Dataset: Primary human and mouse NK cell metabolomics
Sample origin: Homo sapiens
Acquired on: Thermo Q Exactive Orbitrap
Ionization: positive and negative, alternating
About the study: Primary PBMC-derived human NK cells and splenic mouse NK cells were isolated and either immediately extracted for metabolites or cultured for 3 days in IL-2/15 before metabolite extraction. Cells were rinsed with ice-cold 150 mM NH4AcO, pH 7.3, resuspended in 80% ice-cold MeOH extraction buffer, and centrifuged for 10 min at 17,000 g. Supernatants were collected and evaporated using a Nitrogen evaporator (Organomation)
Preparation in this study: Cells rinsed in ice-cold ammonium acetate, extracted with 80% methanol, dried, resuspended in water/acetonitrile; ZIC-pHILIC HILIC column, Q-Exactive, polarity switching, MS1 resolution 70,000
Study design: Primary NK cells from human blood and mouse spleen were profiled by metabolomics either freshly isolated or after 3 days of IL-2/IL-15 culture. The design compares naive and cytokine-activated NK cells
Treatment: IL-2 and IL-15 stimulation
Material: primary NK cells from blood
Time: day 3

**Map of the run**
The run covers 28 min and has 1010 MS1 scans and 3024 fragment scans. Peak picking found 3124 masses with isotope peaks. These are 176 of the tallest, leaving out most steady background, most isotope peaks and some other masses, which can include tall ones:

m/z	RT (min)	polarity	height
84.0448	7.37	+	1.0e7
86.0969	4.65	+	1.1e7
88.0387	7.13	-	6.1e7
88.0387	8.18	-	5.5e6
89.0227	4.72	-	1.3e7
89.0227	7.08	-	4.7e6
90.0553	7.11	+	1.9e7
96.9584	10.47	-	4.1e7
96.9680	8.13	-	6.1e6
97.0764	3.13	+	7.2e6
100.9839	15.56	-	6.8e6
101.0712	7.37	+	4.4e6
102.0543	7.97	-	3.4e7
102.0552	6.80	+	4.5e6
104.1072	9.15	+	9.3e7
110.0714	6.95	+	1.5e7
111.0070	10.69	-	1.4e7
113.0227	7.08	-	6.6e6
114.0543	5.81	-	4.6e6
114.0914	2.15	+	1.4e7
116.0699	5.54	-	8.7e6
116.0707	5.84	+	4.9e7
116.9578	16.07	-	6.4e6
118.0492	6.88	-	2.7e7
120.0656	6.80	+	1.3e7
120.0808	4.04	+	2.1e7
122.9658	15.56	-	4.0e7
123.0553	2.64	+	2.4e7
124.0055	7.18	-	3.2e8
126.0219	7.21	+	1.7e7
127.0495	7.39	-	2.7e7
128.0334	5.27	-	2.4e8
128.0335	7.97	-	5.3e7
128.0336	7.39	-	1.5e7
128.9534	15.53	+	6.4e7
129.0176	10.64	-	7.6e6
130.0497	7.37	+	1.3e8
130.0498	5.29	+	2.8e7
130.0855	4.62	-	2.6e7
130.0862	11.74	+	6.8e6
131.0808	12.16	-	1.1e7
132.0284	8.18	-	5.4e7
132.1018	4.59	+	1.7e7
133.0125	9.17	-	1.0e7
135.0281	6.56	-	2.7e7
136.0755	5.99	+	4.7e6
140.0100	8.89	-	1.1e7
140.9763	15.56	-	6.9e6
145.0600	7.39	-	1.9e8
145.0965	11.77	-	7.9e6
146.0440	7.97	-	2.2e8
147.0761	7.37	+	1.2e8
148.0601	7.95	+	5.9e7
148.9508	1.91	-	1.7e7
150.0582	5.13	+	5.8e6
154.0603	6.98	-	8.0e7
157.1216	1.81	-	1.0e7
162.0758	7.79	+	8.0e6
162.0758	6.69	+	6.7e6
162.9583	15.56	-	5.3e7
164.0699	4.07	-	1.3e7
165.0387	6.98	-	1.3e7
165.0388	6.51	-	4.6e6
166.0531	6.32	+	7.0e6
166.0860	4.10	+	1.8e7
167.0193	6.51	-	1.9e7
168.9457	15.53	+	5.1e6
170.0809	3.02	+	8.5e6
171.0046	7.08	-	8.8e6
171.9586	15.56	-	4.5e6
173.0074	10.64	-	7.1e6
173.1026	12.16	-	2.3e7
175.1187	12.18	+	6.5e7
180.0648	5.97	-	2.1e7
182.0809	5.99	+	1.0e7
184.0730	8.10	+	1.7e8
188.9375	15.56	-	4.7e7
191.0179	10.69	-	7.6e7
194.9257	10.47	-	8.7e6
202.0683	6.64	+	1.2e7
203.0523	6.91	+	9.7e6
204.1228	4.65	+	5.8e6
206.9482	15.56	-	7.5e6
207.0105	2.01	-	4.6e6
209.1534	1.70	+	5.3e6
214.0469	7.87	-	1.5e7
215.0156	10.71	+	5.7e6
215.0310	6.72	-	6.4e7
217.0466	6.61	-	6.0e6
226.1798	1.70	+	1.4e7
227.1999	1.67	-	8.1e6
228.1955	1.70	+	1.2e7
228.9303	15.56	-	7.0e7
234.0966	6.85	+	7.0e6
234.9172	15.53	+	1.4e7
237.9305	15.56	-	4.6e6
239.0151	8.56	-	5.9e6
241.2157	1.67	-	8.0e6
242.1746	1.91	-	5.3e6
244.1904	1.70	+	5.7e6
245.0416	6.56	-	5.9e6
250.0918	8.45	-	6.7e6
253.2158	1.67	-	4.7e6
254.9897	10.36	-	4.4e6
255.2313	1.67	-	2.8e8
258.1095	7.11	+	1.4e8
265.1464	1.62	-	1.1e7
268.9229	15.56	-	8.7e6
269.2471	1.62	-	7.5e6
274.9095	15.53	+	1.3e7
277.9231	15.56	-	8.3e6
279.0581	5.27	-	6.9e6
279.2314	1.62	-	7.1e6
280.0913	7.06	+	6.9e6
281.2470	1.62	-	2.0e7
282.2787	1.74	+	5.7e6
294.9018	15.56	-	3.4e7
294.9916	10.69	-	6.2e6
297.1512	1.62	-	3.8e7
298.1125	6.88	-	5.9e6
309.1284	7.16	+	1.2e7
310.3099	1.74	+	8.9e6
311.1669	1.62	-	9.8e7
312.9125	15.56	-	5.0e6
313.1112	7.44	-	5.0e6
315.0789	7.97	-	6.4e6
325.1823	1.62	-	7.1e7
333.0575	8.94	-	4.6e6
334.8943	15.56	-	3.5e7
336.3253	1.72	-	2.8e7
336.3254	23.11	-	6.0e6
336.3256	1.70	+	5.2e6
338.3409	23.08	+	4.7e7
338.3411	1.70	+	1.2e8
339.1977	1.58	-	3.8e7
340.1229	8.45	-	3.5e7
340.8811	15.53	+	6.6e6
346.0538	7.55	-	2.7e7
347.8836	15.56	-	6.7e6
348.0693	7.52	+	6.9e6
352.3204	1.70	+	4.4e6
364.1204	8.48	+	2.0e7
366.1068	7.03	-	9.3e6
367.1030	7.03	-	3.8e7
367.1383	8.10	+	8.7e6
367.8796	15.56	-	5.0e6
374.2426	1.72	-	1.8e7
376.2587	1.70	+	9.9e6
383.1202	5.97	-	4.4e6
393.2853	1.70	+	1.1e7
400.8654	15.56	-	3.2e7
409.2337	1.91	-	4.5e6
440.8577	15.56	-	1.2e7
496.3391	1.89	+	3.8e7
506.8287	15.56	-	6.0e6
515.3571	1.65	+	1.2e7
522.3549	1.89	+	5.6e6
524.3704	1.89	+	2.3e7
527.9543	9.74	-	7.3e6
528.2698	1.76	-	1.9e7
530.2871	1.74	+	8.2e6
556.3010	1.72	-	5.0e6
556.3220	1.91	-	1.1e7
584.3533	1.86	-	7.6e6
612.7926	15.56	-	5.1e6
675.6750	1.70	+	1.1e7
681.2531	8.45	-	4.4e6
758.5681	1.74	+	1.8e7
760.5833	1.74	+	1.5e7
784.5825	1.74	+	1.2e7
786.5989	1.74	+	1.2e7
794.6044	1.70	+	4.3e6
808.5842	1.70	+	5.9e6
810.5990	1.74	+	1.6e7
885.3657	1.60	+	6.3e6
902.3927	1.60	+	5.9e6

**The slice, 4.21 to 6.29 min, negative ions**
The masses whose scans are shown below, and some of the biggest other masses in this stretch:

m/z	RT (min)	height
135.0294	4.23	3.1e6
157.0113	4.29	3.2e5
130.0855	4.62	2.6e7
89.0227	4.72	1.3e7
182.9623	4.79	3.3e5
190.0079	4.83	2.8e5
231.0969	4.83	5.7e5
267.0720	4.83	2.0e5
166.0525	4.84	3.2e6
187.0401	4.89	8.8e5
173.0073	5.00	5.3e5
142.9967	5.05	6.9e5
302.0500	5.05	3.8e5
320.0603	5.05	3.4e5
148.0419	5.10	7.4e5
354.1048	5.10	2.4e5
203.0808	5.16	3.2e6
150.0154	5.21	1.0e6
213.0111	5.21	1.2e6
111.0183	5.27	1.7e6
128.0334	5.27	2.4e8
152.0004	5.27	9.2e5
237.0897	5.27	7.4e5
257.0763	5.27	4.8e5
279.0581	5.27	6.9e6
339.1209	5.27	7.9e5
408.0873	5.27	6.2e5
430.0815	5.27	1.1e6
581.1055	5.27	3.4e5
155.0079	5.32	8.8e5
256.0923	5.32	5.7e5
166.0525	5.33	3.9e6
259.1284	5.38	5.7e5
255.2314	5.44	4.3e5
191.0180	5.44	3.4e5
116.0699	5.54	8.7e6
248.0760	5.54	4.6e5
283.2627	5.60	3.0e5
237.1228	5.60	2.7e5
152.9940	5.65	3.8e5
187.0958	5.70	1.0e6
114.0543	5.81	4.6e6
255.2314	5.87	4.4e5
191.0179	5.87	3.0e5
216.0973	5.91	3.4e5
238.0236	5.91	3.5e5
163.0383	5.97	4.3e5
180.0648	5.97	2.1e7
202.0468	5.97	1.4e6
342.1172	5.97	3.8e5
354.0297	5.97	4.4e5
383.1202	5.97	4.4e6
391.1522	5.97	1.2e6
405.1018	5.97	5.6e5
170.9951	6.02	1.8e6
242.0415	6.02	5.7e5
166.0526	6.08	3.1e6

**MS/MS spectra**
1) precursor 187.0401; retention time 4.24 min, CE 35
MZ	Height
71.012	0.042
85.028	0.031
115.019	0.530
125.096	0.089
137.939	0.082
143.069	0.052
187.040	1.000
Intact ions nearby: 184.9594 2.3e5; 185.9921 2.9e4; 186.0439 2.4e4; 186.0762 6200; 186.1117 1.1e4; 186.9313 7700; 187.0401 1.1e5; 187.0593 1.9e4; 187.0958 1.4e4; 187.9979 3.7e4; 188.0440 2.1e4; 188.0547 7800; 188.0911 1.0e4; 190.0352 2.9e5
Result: Tentative formulas, best first: C11H7O3- 0.56. The first would be C11H8O3 as [M-H]-.

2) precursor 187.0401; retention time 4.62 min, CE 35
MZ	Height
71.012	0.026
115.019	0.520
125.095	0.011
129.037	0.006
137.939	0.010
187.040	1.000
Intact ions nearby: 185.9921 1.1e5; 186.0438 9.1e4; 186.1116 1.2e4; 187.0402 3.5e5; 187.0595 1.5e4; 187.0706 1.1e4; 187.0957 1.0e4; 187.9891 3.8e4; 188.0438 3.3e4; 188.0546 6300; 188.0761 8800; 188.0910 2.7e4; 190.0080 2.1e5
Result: Tentative formulas, best first: C11H7O3- 0.78. The first would be C11H8O3 as [M-H]-.

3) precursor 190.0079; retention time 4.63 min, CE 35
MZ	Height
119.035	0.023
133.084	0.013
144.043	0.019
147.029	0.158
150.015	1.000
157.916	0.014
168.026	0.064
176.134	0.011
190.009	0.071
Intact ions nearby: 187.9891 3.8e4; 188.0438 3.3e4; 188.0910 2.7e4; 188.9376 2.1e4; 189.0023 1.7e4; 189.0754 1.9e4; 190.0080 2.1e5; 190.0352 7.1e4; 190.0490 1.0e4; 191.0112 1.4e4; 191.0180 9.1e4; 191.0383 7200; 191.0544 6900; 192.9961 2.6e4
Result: Tentative formulas, best first: C7H9ClNOS- 0.10.

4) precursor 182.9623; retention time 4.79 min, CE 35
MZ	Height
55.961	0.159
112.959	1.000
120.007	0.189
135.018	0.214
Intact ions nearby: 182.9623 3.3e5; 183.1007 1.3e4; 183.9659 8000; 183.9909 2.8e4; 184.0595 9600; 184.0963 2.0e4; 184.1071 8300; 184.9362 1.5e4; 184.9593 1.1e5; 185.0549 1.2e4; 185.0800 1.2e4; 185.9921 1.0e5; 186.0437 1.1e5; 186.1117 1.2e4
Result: Likely inorganic or metal-containing ion. (p = 0.65)

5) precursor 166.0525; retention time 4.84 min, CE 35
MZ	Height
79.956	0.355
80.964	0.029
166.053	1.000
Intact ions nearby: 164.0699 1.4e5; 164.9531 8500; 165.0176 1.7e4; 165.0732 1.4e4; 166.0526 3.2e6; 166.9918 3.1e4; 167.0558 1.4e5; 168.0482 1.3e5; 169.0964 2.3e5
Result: Likely inorganic or metal-containing ion. A better scan would help confirm this. (p = 0.76)

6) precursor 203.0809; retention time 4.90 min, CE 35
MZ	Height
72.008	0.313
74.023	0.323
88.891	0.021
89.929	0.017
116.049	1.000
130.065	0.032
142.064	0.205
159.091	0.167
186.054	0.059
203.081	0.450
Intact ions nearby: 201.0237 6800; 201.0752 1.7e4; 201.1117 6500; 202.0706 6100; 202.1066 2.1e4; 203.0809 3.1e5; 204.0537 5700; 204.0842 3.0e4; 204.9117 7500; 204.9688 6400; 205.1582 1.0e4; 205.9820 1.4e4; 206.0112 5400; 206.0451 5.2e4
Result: Best ion formula, uncertain: C11H11N2O2-. This spectrum alone may not be enough to confirm it. Some main peaks are unassigned, so the spectrum may be mixed.

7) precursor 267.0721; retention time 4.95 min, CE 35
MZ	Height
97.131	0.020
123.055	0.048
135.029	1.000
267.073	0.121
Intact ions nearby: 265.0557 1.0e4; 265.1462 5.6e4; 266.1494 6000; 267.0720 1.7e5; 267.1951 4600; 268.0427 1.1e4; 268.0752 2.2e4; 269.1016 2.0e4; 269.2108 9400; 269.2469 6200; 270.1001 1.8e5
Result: Best ion formula, uncertain: C10H11N4O5-. (p = 0.51).
Fragment ions: 135.029: C4H7O5- (C6H4N4 lost); 267.073: C10H11N4O5- (precursor)
Ranked candidates for C10H12N4O5 [M-H]-: Inosine, O=c1nc[nH]c2c1ncn2C1OC(CO)C(O)C1O: 32%; Allopurinol riboside, OCC1OC(n2ncc3c(O)ncnc32)C(O)C1O: 4%; something else: 64%

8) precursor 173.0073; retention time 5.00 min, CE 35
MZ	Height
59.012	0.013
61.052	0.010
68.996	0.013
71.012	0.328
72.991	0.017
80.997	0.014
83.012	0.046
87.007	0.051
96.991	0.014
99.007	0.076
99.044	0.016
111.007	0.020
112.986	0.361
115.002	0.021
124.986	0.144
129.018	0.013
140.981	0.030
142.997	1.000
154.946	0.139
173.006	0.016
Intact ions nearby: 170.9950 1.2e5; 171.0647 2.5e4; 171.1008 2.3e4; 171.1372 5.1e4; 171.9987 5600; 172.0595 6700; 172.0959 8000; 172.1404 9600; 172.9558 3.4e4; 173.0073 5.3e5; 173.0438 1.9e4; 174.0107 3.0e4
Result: Best ion formula, uncertain: C6H5O6-. This spectrum alone may not be enough to confirm it.

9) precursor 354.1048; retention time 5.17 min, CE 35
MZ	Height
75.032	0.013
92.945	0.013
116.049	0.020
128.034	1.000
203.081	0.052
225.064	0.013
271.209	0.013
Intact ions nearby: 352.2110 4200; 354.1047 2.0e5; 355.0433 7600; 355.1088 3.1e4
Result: Not annotated.

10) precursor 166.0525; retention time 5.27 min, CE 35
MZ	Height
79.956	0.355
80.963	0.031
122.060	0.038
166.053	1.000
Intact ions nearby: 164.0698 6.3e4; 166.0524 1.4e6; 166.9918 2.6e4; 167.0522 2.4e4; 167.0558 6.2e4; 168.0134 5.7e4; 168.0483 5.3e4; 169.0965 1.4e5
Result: Likely inorganic or metal-containing ion. A better scan would help confirm this. (p = 0.78)

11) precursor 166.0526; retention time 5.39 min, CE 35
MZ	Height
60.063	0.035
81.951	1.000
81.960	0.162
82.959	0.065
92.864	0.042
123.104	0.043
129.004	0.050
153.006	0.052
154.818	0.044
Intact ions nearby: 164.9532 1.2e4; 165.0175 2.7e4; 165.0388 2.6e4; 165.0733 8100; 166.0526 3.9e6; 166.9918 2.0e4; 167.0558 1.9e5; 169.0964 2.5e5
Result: Likely inorganic or metal-containing ion. (p = 0.80)

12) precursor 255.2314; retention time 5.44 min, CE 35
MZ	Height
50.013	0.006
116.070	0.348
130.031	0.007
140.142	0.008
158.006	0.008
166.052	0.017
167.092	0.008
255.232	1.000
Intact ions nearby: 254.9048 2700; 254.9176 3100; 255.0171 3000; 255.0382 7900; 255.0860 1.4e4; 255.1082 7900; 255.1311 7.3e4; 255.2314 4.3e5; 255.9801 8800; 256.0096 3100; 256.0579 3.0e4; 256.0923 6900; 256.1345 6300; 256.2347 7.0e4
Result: Ion formula C16H31O2-; adduct and structure open.

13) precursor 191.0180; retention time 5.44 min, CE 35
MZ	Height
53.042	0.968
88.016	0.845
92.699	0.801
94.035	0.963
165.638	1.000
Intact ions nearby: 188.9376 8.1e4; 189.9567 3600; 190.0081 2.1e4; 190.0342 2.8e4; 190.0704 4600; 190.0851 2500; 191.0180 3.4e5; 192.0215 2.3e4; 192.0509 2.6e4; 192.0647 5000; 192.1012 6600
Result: Ion formula C6H7O7-; adduct and structure open. A better scan would help confirm this. Some main peaks are unassigned, so the spectrum may be mixed.

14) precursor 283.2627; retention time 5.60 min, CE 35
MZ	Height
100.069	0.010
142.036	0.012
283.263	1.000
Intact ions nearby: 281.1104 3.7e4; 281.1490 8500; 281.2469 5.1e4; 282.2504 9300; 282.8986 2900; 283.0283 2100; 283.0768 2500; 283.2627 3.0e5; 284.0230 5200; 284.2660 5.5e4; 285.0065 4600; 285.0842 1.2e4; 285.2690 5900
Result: Best ion formula, uncertain: C18H35O2-. A better scan would help confirm this.

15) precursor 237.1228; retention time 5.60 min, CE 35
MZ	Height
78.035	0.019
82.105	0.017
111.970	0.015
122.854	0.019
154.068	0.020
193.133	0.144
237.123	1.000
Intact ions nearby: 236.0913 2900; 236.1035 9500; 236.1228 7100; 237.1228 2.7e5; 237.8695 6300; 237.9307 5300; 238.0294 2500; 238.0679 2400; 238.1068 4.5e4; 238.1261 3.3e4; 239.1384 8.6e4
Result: Neutral losses: CO2 to 193.133. Low-mass fragments fit 78.035 C5H4N-.

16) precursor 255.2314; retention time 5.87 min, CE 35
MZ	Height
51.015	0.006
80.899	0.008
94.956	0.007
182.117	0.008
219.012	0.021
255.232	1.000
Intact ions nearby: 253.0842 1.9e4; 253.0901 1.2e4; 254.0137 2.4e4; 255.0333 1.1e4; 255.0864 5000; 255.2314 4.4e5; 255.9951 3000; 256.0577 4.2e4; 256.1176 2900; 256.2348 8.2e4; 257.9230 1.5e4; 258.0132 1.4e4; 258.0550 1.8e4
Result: Best ion formula, uncertain: C16H31O2-.

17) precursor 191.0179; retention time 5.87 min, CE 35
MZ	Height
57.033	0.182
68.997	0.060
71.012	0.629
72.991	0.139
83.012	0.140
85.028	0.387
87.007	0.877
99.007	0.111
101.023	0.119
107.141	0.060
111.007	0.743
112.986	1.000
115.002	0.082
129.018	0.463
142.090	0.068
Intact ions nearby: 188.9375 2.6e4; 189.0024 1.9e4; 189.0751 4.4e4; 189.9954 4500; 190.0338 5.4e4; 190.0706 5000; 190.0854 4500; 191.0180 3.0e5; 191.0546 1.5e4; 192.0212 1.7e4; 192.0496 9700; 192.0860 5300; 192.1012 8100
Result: Ion formula C6H7O7-; adduct and structure open. Some main peaks are unassigned, so the spectrum may be mixed.

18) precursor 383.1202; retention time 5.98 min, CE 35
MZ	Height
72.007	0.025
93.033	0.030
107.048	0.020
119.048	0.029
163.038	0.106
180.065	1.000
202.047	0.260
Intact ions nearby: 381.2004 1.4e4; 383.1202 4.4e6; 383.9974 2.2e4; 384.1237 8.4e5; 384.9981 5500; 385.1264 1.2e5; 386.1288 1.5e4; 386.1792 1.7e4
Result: Putatively Tyrosine (C9H11NO3, [2M+Na-2H]-): NC(Cc1ccc(O)cc1)C(=O)O. (Organic acids and derivatives / Carboxylic acids and derivatives).
Fragment ions: 93.033: C4H6NaO-; 119.048: C6H8NaO-; 163.038: C7H8NaO3-; 180.065: C7H11NNaO3-

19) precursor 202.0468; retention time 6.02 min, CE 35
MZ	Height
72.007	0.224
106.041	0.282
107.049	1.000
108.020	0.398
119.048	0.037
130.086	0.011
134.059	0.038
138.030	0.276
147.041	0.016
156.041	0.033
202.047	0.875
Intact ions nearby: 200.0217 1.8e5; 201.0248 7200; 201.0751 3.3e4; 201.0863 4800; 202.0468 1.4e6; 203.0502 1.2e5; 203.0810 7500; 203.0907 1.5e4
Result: Elutes with scan 18, and together they fit one molecule, C9H11NO3, as [2M+Na-2H]- there and [M+Na-2H]- here. From this scan alone: Tentative formulas, best first: C6H8N3O5- 0.68. The first would be C6H9N3O5 as [M-H]-. If C6H8N3O5-: fragments: 138.030 C5H4N3O2-, 108.020 C4H2N3O-, 106.041 C5H4N3-.

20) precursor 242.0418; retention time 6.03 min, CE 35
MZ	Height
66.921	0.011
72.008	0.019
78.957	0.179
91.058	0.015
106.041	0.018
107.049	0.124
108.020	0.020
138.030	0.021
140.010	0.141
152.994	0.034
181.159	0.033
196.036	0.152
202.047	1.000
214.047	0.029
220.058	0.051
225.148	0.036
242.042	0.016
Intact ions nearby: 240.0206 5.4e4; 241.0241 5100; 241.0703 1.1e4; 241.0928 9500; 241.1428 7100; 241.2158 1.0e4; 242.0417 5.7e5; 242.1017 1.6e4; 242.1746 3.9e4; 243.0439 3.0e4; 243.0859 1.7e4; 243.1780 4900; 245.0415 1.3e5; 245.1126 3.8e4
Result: Formula only (level 4): ion C8H8N3O6-; adduct uncertain.
Fragment ions: 140.010: C4H2N3O3- (C4H6O3 lost); 196.036: C7H6N3O4- (CH2O2 lost); 242.042: C8H8N3O6- (precursor)

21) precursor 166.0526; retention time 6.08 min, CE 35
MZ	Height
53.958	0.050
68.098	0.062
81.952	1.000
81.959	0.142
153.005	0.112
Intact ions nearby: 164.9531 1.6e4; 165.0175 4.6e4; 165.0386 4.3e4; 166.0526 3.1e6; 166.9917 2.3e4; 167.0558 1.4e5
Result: Likely inorganic or metal-containing ion. (p = 0.80)

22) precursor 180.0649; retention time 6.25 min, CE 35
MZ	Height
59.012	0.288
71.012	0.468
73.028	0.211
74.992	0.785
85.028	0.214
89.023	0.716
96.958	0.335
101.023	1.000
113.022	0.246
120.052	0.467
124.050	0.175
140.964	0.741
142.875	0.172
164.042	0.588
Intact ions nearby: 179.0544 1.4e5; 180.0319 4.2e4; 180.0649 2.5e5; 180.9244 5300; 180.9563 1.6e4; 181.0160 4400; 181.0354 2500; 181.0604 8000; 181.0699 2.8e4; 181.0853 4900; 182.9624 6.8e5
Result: This mass peaks at the same time as that of scan 18, and together they fit one molecule, C9H11NO3, as [2M+Na-2H]- there and [M-H]- here. That would make the ion C9H10NO3-.

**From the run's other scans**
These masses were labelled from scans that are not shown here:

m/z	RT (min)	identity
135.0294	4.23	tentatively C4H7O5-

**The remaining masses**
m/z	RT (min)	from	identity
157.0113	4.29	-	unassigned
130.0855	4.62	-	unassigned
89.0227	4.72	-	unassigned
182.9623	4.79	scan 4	probably an inorganic or metal-containing ion
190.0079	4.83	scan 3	unassigned
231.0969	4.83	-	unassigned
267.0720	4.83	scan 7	tentatively C10H11N4O5-
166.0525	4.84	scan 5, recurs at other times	probably an inorganic or metal-containing ion (perhaps background, or a peak's tail)
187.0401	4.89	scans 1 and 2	unassigned
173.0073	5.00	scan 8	tentatively C6H5O6-
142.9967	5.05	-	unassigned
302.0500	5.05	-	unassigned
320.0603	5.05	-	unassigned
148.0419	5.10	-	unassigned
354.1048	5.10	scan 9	unassigned
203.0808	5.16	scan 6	tentatively C11H11N2O2- (the spectrum may be mixed)
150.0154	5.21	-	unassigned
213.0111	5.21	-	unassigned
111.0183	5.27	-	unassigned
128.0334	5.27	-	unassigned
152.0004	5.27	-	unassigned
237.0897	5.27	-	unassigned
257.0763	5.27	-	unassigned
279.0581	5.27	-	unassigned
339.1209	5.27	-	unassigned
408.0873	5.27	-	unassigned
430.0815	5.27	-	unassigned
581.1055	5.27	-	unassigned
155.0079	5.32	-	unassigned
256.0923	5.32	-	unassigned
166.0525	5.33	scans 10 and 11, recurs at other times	probably an inorganic or metal-containing ion (perhaps background, or a peak's tail)
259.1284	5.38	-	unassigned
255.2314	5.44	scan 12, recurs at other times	probably C16H31O2- (perhaps background, or a peak's tail)
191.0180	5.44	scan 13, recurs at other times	probably C6H7O7- (the spectrum may be mixed) (perhaps background, or a peak's tail)
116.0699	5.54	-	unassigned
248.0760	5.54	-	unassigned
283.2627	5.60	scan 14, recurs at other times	tentatively C18H35O2- (perhaps background, or a peak's tail)
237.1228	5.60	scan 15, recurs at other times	unassigned (perhaps background, or a peak's tail)
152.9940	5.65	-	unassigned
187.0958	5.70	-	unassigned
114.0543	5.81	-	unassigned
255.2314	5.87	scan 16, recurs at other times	tentatively C16H31O2- (perhaps background, or a peak's tail)
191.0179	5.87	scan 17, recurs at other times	probably C6H7O7- (the spectrum may be mixed) (perhaps background, or a peak's tail)
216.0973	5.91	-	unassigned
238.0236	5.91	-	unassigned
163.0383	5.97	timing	probably an in-source fragment of the molecule that gives 383.1202 (putatively Tyrosine)
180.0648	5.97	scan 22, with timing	probably [M-H]- of the molecule that gives 383.1202 (putatively Tyrosine)
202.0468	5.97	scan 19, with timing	probably [M+Na-2H]- of the molecule that gives 383.1202 (putatively Tyrosine)
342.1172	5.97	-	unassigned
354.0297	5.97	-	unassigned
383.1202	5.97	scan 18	putatively Tyrosine, C9H11NO3 [2M+Na-2H]-
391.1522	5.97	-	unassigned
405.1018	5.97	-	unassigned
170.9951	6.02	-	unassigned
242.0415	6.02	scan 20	C8H8N3O6-
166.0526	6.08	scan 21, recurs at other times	probably an inorganic or metal-containing ion (perhaps background, or a peak's tail)

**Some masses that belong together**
- At 5.97 min, 4 masses probably come from one molecule, putatively Tyrosine (C9H11NO3): 383.1202 [2M+Na-2H]-, 180.0648 [M-H]-, 202.0468 [M+Na-2H]- and 163.0383 fragment.